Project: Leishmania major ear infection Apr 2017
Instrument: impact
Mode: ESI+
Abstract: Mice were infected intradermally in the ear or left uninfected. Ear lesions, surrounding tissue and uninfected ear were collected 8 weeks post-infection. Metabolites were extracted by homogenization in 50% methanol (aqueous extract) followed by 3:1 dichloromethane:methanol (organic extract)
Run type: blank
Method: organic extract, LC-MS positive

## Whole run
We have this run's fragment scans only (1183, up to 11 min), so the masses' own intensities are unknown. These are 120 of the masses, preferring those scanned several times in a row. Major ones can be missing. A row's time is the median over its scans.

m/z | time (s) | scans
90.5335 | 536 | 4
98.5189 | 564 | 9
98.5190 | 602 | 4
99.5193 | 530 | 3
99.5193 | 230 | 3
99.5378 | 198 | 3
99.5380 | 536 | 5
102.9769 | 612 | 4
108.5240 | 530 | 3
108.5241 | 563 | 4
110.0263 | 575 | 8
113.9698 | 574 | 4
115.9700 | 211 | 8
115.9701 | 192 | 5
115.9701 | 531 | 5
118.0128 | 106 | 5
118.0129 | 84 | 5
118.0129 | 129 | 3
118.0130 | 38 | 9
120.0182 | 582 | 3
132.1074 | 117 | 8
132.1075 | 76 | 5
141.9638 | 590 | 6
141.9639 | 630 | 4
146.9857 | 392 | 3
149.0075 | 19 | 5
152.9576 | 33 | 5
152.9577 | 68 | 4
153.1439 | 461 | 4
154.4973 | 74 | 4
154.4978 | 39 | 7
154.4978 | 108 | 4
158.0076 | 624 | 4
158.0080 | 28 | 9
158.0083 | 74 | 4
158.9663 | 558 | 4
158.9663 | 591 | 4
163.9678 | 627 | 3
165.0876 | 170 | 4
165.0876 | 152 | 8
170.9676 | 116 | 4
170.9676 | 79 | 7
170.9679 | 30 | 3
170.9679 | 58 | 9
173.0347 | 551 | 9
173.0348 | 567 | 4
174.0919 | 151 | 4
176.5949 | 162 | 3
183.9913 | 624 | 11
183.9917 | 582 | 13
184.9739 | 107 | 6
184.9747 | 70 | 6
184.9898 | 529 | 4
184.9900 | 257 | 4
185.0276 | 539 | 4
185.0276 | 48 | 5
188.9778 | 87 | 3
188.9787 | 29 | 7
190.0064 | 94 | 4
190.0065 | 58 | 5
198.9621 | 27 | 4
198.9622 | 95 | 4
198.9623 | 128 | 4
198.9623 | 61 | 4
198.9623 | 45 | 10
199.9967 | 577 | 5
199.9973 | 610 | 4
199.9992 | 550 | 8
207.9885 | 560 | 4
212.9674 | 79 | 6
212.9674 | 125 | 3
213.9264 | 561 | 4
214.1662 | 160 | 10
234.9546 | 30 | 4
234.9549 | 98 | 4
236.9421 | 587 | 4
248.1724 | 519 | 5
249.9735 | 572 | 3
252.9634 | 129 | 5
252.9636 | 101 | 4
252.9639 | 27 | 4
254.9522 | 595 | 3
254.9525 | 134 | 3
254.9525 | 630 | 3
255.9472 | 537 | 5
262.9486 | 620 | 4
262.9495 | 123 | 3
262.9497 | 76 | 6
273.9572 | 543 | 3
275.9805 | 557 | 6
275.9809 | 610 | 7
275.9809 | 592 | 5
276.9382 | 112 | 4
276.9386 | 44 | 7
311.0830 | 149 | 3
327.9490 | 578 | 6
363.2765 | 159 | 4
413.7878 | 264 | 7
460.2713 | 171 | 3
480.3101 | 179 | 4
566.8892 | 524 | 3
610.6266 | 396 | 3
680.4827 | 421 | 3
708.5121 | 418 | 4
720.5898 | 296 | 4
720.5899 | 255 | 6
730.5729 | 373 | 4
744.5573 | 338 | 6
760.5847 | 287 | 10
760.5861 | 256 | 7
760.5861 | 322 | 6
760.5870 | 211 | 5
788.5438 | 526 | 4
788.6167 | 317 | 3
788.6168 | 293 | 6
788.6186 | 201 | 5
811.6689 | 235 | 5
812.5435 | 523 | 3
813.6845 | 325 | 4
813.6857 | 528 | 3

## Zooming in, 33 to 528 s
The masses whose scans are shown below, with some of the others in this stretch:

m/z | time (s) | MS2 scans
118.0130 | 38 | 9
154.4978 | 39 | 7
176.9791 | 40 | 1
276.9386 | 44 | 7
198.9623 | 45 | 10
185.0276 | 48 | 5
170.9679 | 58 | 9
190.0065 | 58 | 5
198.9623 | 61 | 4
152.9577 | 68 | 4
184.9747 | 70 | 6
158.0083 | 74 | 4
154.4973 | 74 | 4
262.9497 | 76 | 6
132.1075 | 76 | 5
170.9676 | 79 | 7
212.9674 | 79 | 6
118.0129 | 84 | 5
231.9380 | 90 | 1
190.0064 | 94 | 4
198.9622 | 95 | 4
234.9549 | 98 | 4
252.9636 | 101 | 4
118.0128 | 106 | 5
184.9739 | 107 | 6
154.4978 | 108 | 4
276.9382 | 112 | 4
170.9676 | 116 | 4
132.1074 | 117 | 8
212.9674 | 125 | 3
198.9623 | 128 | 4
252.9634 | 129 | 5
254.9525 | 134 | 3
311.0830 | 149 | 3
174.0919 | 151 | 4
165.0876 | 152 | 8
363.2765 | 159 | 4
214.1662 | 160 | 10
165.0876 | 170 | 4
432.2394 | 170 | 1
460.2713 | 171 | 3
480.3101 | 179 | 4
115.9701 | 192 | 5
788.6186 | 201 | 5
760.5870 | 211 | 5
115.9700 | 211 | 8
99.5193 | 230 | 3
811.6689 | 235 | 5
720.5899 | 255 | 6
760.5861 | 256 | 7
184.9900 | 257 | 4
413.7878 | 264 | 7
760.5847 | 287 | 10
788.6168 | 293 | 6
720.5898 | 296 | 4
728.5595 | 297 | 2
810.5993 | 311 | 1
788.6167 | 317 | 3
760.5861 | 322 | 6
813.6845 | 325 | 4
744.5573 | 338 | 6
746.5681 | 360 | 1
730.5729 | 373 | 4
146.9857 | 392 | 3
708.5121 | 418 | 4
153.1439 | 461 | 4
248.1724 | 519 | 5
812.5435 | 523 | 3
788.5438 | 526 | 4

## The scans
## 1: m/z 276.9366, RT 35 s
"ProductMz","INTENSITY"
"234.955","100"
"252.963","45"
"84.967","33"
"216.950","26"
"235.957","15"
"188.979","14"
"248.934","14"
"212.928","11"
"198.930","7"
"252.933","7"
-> Likely inorganic or metal-containing ion. This scan alone may not settle the call.

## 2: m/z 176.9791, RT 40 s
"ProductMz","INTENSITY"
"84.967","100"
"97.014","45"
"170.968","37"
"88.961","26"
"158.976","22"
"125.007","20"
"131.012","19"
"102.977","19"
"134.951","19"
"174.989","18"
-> Neutral losses: HPO3 to 97.014.

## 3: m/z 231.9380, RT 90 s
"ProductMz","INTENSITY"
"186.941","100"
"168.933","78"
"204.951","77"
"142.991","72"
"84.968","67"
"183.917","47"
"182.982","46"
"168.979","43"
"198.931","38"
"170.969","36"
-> Not annotated.

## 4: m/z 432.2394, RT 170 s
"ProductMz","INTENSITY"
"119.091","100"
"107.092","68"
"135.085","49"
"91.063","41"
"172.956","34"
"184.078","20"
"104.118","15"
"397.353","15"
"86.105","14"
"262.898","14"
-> Tentative composition C24H34NO6+. Another ion of the same compound would help confirm this. Some main peaks are unassigned, so the spectrum may be mixed.

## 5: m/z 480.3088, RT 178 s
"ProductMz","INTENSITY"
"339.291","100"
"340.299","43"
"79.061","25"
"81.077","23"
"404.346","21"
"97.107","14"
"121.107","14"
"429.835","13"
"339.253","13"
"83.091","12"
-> Tentative composition C23H47NO7P+.
Peaks: 339.291: C21H39O3+ loss of C2H8NO4P; 339.253: C20H35O4+

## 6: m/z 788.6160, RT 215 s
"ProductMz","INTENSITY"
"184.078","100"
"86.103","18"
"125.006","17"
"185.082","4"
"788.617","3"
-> Likely formula C44H86NO8P ([M+H]+, ion C44H87NO8P+).
Peaks: 788.617: C44H87NO8P+ precursor; 184.078: C12H10NO+

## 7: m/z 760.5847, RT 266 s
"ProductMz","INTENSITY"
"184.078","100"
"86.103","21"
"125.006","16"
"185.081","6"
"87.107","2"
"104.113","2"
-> Likely formula C42H82NO8P ([M+H]+, ion C42H83NO8P+). This scan alone may not settle the call.
Peaks: 184.078: C12H10NO+

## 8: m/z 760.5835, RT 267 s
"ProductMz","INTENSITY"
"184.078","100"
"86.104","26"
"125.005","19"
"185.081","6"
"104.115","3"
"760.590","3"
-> Likely formula C42H82NO8P ([M+H]+, ion C42H83NO8P+). This scan alone may not settle the call.
Peaks: 760.590: C42H83NO8P+ precursor; 184.078: C12H10NO+

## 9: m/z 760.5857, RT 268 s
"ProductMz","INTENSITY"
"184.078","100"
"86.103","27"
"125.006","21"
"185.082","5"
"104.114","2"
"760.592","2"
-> Likely formula C42H82NO8P ([M+H]+, ion C42H83NO8P+). This scan alone may not settle the call.
Peaks: 760.592: C42H83NO8P+ precursor; 184.078: C12H10NO+

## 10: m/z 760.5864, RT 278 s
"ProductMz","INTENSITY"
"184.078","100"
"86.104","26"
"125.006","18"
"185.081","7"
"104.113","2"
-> Likely formula C42H82NO8P ([M+H]+, ion C42H83NO8P+). This scan alone may not settle the call.
Peaks: 184.078: C12H10NO+

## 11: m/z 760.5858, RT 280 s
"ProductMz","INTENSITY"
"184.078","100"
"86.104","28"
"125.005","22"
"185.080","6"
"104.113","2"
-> Likely formula C42H82NO8P ([M+H]+, ion C42H83NO8P+). This scan alone may not settle the call.
Peaks: 184.078: C12H10NO+

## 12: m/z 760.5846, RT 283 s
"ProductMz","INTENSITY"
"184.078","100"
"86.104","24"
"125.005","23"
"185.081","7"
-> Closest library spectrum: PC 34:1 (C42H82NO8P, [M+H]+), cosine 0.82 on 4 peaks; too weak to name it.

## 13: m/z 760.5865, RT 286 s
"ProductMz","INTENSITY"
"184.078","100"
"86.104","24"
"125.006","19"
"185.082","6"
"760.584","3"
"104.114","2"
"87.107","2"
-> Likely formula C42H82NO8P ([M+H]+, ion C42H83NO8P+). Class: Glycerophospholipids.
Peaks: 760.584: C42H83NO8P+ precursor; 184.078: C12H10NO+

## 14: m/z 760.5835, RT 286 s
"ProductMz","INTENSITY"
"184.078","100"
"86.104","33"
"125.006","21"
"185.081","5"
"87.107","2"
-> Likely formula C42H82NO8P ([M+H]+, ion C42H83NO8P+). This scan alone may not settle the call.
Peaks: 184.078: C12H10NO+

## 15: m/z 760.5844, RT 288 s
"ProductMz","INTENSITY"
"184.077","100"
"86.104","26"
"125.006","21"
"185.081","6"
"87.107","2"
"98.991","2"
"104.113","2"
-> Likely formula C42H82NO8P ([M+H]+, ion C42H83NO8P+). This scan alone may not settle the call.
Peaks: 184.077: C12H10NO+

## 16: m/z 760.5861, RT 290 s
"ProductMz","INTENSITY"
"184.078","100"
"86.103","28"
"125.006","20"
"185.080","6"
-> Likely formula C42H82NO8P ([M+H]+, ion C42H83NO8P+). This scan alone may not settle the call.
Peaks: 184.078: C12H10NO+

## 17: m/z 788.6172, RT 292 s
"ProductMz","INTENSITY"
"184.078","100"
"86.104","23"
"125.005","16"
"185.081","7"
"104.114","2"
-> Likely formula C44H86NO8P ([M+H]+, ion C44H87NO8P+). This scan alone may not settle the call.
Peaks: 184.078: C12H10NO+

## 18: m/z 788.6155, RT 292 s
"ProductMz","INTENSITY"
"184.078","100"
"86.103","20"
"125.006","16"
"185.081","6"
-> Likely formula C44H86NO8P ([M+H]+, ion C44H87NO8P+).
Peaks: 184.078: C12H10NO+

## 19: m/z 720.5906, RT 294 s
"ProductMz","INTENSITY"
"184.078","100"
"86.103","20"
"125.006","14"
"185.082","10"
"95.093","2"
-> Probably PC O-32:0, C40H82NO7P, as [M+H]+.
Peaks: 184.078: C12H10NO+

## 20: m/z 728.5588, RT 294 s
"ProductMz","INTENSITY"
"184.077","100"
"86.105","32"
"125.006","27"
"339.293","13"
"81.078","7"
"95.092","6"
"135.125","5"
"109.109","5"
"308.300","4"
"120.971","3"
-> Likely formula C41H78NO7P ([M+H]+, ion C41H79NO7P+). Class: Glycerophospholipids.
Peaks: 184.077: C12H10NO+

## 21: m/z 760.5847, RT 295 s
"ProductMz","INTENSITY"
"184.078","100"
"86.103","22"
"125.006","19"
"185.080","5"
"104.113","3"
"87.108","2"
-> Likely formula C42H82NO8P ([M+H]+, ion C42H83NO8P+). This scan alone may not settle the call.
Peaks: 184.078: C12H10NO+

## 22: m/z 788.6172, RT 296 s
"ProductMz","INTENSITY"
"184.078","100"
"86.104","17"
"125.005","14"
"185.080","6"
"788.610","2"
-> Likely formula C44H86NO8P ([M+H]+, ion C44H87NO8P+). This scan alone may not settle the call.
Peaks: 184.078: C12H10NO+

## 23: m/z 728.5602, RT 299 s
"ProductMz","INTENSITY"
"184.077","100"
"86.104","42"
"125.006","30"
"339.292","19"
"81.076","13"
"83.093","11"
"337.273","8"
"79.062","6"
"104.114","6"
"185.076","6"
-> Tentative composition C41H79NO7P+.
Peaks: 339.292: C21H39O3+; 337.273: C21H37O3+; 184.077: C12H10NO+

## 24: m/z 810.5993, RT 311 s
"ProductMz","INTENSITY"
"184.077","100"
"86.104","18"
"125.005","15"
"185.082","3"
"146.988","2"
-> Likely formula C46H84NO8P ([M+H]+, ion C46H85NO8P+). Class: Glycerophospholipids.
Peaks: 184.077: C12H10NO+

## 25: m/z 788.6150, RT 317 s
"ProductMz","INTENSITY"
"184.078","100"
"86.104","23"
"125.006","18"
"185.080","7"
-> Likely formula C44H86NO8P ([M+H]+, ion C44H87NO8P+).
Peaks: 184.078: C12H10NO+

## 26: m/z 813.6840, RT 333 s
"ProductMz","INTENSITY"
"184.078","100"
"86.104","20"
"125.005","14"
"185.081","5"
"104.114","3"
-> Likely formula C47H93N2O6P ([M+H]+, ion C47H94N2O6P+). Class: Sphingolipids.
Peaks: 184.078: C12H10NO+

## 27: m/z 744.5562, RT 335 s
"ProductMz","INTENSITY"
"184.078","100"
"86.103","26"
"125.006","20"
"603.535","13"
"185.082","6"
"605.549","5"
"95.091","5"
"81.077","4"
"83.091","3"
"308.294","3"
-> Ion formula C41H79NO8P+; adduct and structure open.
Peaks: 603.535: C39H71O4+ loss of C2H8NO4P; 184.078: C12H10NO+

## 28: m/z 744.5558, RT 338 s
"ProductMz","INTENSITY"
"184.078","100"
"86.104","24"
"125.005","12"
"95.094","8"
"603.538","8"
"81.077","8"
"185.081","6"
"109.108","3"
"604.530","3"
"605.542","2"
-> Ion formula C41H79NO8P+; adduct and structure open.
Peaks: 603.538: C39H71O4+ loss of C2H8NO4P; 184.078: C12H10NO+

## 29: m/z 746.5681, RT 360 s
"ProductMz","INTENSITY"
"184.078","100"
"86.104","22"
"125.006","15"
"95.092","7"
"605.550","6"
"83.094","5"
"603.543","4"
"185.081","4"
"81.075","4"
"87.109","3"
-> Ion formula C41H81NO8P+; adduct and structure open.
Peaks: 605.550: C39H73O4+ loss of C2H8NO4P; 603.543: C39H71O4+; 184.078: C12H10NO+

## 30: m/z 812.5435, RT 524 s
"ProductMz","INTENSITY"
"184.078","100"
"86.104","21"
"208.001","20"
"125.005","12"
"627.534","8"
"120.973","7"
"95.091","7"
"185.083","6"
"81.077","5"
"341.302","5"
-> Likely formula C44H78NO10P ([M+H]+, ion C44H79NO10P+).
Peaks: 208.001: C5H7NO6P+; 184.078: C12H10NO+

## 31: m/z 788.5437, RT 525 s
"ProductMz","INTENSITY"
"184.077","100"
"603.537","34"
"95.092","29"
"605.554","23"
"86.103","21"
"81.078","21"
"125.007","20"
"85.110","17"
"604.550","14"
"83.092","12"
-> Level 3: PS 36:2 | C42H78NO10P | [M+H]+.
Peaks: 605.554: C39H73O4+ loss of C3H6NO6P; 603.537: C39H71O4+ loss of C3H8NO6P; 184.077: C12H10NO+

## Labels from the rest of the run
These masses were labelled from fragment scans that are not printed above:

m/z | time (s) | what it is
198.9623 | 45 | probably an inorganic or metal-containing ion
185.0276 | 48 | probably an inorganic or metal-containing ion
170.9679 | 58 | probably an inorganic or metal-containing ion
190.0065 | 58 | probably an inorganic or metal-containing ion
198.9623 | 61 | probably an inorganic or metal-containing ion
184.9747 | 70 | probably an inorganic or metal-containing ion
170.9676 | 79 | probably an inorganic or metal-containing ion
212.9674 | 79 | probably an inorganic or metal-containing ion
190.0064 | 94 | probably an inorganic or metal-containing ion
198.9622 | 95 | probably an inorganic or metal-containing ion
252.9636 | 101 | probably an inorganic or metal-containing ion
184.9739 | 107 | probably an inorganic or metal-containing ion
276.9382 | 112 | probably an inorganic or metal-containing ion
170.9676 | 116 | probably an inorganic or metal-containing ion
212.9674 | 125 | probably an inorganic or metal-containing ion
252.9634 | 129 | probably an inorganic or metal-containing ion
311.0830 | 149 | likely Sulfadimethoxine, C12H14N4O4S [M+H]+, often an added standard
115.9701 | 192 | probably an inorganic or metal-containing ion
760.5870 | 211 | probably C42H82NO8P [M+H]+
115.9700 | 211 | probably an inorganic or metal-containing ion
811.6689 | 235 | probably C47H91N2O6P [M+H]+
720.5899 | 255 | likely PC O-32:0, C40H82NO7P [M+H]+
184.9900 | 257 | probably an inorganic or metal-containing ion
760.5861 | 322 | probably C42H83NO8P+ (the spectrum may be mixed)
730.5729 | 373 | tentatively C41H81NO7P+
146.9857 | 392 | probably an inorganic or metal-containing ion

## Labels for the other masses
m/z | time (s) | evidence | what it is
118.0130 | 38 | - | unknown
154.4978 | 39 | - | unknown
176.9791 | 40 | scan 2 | unknown
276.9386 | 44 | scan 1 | probably an inorganic or metal-containing ion
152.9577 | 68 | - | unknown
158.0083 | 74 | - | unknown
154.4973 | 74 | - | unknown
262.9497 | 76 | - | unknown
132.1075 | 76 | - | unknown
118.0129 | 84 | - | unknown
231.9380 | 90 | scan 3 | unknown
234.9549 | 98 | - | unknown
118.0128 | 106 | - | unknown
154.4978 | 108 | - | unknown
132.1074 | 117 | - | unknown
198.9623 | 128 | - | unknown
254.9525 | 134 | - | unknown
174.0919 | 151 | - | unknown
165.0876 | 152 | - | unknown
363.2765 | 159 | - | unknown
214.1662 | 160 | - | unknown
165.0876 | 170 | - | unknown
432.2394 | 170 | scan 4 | tentatively C24H34NO6+ (the spectrum may be mixed)
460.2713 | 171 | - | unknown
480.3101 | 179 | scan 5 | tentatively C23H47NO7P+
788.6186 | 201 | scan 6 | probably C44H86NO8P [M+H]+
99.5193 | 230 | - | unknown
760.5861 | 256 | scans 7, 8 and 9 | probably C42H82NO8P [M+H]+
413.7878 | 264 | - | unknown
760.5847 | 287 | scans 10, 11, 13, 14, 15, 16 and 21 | probably C42H82NO8P [M+H]+
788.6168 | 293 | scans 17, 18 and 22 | probably C44H86NO8P [M+H]+
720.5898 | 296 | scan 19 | likely PC O-32:0, C40H82NO7P [M+H]+
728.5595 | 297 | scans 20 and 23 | probably C41H78NO7P [M+H]+
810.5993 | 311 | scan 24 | probably C46H84NO8P [M+H]+
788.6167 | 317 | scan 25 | probably C44H86NO8P [M+H]+
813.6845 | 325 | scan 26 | probably C47H93N2O6P [M+H]+
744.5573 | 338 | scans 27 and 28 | C41H79NO8P+
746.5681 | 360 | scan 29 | C41H81NO8P+
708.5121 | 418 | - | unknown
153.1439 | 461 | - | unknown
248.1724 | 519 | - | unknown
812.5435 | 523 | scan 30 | probably C44H78NO10P [M+H]+
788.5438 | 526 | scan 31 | PS 36:2, C42H78NO10P [M+H]+